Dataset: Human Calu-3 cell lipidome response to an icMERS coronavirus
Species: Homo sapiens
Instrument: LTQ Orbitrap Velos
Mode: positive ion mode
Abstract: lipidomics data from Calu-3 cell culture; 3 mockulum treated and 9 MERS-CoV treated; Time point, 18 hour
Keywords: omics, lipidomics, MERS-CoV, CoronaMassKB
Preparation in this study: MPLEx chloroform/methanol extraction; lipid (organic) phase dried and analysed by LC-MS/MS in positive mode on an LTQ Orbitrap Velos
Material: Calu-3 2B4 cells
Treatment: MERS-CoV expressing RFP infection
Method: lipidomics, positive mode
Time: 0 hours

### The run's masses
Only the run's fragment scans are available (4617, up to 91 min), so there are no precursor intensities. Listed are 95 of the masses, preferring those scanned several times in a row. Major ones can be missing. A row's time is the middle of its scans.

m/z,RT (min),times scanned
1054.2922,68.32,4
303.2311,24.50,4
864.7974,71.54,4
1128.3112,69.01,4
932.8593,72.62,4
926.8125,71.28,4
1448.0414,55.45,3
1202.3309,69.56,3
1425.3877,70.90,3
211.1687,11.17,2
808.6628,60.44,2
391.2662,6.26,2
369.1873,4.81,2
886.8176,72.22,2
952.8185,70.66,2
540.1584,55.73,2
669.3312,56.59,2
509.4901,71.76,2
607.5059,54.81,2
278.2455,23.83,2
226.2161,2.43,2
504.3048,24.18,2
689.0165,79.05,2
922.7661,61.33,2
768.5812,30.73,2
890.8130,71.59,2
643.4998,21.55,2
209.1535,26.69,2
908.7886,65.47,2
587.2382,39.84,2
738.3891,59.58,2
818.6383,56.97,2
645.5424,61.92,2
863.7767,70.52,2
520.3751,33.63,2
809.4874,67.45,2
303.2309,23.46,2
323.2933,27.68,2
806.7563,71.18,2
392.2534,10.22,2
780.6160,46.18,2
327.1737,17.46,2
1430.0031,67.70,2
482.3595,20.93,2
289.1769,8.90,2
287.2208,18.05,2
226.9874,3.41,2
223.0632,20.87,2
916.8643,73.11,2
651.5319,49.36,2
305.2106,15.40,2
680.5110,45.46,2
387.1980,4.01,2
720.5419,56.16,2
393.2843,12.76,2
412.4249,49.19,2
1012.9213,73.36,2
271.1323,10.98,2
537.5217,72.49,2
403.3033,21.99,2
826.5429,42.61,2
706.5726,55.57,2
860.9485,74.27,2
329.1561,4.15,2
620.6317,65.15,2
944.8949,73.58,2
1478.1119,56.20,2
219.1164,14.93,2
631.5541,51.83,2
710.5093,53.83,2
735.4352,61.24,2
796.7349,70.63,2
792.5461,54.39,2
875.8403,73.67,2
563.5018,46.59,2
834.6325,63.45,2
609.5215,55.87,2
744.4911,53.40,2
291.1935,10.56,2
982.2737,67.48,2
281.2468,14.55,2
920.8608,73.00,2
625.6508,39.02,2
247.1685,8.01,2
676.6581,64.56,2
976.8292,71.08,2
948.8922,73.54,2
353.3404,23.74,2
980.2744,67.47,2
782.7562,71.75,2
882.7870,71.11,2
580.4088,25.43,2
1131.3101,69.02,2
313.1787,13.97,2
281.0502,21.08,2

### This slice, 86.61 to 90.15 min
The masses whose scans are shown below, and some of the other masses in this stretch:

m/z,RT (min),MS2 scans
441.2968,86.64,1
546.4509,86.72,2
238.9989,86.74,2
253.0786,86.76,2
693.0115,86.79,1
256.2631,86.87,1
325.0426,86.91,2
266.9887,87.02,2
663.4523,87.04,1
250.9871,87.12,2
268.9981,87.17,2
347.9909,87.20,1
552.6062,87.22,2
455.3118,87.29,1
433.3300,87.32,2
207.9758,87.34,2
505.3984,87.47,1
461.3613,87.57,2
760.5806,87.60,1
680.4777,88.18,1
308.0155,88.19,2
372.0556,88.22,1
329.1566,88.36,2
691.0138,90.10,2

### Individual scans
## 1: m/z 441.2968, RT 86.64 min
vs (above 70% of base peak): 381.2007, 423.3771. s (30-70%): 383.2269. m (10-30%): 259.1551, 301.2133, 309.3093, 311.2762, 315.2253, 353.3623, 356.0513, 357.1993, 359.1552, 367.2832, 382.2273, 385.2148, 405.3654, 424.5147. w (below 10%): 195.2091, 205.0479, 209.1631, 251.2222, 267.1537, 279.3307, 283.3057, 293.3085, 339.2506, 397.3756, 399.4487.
Best ion formula, uncertain: C26H42NaO4+. A better scan would help confirm this.

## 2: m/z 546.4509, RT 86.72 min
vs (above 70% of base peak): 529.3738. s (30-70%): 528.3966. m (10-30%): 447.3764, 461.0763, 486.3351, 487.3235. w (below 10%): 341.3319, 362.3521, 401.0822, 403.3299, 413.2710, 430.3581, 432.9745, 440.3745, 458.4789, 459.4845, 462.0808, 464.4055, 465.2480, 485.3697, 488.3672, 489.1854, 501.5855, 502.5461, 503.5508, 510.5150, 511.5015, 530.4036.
Best ion formula, uncertain: C34H60NO4+. A better scan would help confirm this. Some main peaks are unassigned, so the spectrum may be mixed.

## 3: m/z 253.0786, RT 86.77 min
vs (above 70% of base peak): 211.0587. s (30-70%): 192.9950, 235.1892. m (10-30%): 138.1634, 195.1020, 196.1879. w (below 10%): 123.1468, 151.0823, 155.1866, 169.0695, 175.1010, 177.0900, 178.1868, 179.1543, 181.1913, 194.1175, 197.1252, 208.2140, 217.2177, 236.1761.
Tentatively Nc1nc(-c2ccc(-c3ccccc3)cc2)cs1 or a related isomer (C15H12N2S, [M+H]+). Some main peaks are unassigned, so the spectrum may be mixed.

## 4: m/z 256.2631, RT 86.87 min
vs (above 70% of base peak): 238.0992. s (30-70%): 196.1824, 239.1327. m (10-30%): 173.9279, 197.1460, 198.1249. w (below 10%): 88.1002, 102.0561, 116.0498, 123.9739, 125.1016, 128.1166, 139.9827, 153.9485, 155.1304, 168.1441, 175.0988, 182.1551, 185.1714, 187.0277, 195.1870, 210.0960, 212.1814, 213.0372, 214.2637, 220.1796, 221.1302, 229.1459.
Best ion formula, uncertain: C16H34NO+. Some main peaks are unassigned, so the spectrum may be mixed.

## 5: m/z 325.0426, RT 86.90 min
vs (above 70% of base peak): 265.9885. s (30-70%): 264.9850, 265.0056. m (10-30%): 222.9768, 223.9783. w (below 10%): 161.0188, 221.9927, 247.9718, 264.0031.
Likely calcium adduct ion: CaC16H15NO2S+. Estimated probability 0.63.

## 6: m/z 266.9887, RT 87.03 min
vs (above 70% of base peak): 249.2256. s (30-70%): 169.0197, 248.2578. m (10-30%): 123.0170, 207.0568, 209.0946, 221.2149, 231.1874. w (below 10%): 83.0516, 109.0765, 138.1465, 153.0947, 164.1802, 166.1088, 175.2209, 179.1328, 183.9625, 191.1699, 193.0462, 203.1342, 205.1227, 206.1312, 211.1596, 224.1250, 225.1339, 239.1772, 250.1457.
Likely inorganic or metal-containing ion. A better scan would help confirm this. Estimated probability 0.78.

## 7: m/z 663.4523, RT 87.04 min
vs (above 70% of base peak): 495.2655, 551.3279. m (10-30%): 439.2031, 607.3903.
Precursor loses C4H8 to 607.3903. Tentatively Tris(2,4-di-tert-butylphenyl)phosphate, CC(C)(C)c1ccc(OP(=O)(Oc2ccc(C(C)(C)C)cc2C(C)(C)C)Oc2ccc(C(C)(C)C)cc2C(C)(C)C)c(C(C)(C)C)c1 (C42H63O4P, [M+H]+). Estimated probability 0.54. Likely class: Organic phosphoric acids and derivatives.
Structure candidates for C42H63O4P [M+H]+, most likely first:
- 0.54 Tris(2,4-di-tert-butylphenyl)phosphate, CC(C)(C)c1ccc(OP(=O)(Oc2ccc(C(C)(C)C)cc2C(C)(C)C)Oc2ccc(C(C)(C)C)cc2C(C)(C)C)c(C(C)(C)C)c1
- 0.04 tris(3,5-ditert-butylphenyl) phosphate, CC(C)(C)c1cc(OP(=O)(Oc2cc(C(C)(C)C)cc(C(C)(C)C)c2)Oc2cc(C(C)(C)C)cc(C(C)(C)C)c2)cc(C(C)(C)C)c1
- 0.42 something else

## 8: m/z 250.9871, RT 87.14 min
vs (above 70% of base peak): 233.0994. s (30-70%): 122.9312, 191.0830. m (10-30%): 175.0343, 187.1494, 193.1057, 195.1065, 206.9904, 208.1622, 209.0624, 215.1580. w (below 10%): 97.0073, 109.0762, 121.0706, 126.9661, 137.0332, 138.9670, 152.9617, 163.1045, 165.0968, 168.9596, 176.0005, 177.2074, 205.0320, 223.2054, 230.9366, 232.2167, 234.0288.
Likely inorganic or metal-containing ion. A better scan would help confirm this. Estimated probability 0.78.

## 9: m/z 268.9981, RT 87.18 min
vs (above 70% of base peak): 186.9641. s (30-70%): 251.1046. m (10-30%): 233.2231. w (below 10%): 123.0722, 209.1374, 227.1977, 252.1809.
Likely salt cluster ion: C6H9O6Na4+. A better scan would help confirm this. Estimated probability 0.95.

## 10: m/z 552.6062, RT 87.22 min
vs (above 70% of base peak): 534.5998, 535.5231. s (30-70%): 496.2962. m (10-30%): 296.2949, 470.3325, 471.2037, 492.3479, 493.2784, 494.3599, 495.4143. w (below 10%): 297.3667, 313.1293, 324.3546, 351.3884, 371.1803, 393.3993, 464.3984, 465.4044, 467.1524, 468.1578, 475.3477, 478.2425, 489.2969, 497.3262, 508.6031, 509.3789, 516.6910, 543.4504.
Best ion formula, uncertain: C37H78NO+.

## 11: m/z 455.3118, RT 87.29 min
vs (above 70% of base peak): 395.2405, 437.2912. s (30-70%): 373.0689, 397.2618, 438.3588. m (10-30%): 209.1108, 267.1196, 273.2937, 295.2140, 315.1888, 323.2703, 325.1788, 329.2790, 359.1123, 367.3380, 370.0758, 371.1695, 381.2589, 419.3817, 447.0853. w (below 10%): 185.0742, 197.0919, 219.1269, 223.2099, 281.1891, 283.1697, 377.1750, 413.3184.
Precursor loses C5H8O4 to 323.2703. Best ion formula, uncertain: C27H44NaO4+. This ion alone may not settle the call.

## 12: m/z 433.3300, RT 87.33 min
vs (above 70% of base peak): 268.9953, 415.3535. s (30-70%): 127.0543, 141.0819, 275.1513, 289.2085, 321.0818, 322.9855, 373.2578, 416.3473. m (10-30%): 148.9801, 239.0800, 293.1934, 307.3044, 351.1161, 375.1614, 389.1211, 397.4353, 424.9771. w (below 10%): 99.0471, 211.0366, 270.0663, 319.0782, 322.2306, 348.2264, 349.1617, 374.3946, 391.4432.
Best ion formula, uncertain: C27H45O4+. A better scan would help confirm this. Some main peaks are unassigned, so the spectrum may be mixed.

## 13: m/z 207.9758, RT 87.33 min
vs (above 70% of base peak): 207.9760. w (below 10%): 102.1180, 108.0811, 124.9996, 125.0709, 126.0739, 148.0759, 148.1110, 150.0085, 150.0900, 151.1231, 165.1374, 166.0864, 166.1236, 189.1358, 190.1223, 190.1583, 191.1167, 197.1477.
Unassigned.

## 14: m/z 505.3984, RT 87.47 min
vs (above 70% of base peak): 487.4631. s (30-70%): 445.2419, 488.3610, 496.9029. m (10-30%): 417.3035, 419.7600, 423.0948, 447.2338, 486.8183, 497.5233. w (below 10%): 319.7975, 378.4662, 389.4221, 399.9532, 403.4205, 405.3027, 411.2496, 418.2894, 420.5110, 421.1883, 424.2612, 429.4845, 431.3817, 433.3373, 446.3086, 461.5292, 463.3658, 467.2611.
Best ion formula, uncertain: C30H53N2O4+. A better scan would help confirm this.

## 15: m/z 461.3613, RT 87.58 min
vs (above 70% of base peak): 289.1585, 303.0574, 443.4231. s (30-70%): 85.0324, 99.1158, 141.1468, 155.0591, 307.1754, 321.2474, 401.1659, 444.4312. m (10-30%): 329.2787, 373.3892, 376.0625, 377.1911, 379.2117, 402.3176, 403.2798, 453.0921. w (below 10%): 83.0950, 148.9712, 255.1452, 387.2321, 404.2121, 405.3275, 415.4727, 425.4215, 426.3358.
Best ion formula, uncertain: C29H49O4+. A better scan would help confirm this. Some main peaks are unassigned, so the spectrum may be mixed.

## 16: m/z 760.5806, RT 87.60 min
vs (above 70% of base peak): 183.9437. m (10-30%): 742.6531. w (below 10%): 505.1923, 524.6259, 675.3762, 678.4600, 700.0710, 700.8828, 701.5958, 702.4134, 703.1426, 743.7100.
Best ion formula, uncertain: C42H83NO8P+. A better scan would help confirm this. Some main peaks are unassigned, so the spectrum may be mixed.

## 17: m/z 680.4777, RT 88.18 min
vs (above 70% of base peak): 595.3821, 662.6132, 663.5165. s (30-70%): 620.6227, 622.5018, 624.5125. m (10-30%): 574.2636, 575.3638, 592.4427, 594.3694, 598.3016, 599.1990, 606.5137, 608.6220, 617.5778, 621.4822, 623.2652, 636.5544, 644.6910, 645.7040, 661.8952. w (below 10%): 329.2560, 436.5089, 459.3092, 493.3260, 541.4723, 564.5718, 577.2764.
Best ion formula, uncertain: C42H67NO4P+. This ion alone may not settle the call.

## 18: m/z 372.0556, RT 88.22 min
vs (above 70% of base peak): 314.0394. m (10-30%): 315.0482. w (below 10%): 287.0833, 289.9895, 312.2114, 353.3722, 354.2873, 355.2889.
Tentative formulas, best first: C18H15ClN3O2S+, score 0.17.

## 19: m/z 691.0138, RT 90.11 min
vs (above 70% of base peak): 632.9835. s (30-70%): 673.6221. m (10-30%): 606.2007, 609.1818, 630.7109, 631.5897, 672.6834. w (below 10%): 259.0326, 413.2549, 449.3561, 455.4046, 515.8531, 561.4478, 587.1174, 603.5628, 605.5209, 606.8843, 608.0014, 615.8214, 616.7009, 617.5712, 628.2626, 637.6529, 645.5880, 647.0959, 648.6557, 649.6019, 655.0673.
Likely inorganic or metal-containing ion. Estimated probability 0.65.

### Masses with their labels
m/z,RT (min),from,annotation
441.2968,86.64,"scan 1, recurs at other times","tentatively C26H42NaO4+ (perhaps background, or a peak's tail)"
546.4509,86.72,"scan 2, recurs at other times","tentatively C34H60NO4+ (the spectrum may be mixed) (perhaps background, or a peak's tail)"
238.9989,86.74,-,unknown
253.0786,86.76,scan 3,"tentatively Nc1nc(-c2ccc(-c3ccccc3)cc2)cs1 or an isomer, C15H12N2S [M+H]+ (the spectrum may be mixed)"
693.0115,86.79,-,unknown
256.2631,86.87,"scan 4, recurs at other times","tentatively C16H34NO+ (the spectrum may be mixed) (perhaps background, or a peak's tail)"
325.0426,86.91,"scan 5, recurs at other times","probably a calcium adduct ion (perhaps background, or a peak's tail)"
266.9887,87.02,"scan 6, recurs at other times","probably an inorganic or metal-containing ion (perhaps background, or a peak's tail)"
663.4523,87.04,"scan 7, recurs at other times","tentatively Tris(2,4-di-tert-butylphenyl)phosphate, C42H63O4P [M+H]+, usually a lab contaminant (perhaps background, or a peak's tail)"
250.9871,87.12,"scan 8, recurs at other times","probably an inorganic or metal-containing ion (perhaps background, or a peak's tail)"
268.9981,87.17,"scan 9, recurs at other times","probably a salt cluster ion (perhaps background, or a peak's tail)"
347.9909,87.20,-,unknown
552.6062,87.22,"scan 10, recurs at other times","tentatively C37H78NO+ (perhaps background, or a peak's tail)"
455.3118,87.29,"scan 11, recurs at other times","tentatively C27H44NaO4+ (perhaps background, or a peak's tail)"
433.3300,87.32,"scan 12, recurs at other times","tentatively C27H45O4+ (the spectrum may be mixed) (perhaps background, or a peak's tail)"
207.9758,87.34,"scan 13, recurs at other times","unknown (perhaps background, or a peak's tail)"
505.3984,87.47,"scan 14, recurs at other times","tentatively C30H53N2O4+ (perhaps background, or a peak's tail)"
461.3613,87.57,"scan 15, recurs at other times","tentatively C29H49O4+ (the spectrum may be mixed) (perhaps background, or a peak's tail)"
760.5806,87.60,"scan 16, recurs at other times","tentatively C42H83NO8P+ (the spectrum may be mixed) (perhaps background, or a peak's tail)"
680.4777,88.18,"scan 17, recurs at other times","tentatively C42H67NO4P+ (perhaps background, or a peak's tail)"
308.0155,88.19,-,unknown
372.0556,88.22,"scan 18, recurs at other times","unknown (perhaps background, or a peak's tail)"
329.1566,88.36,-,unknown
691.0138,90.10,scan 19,probably an inorganic or metal-containing ion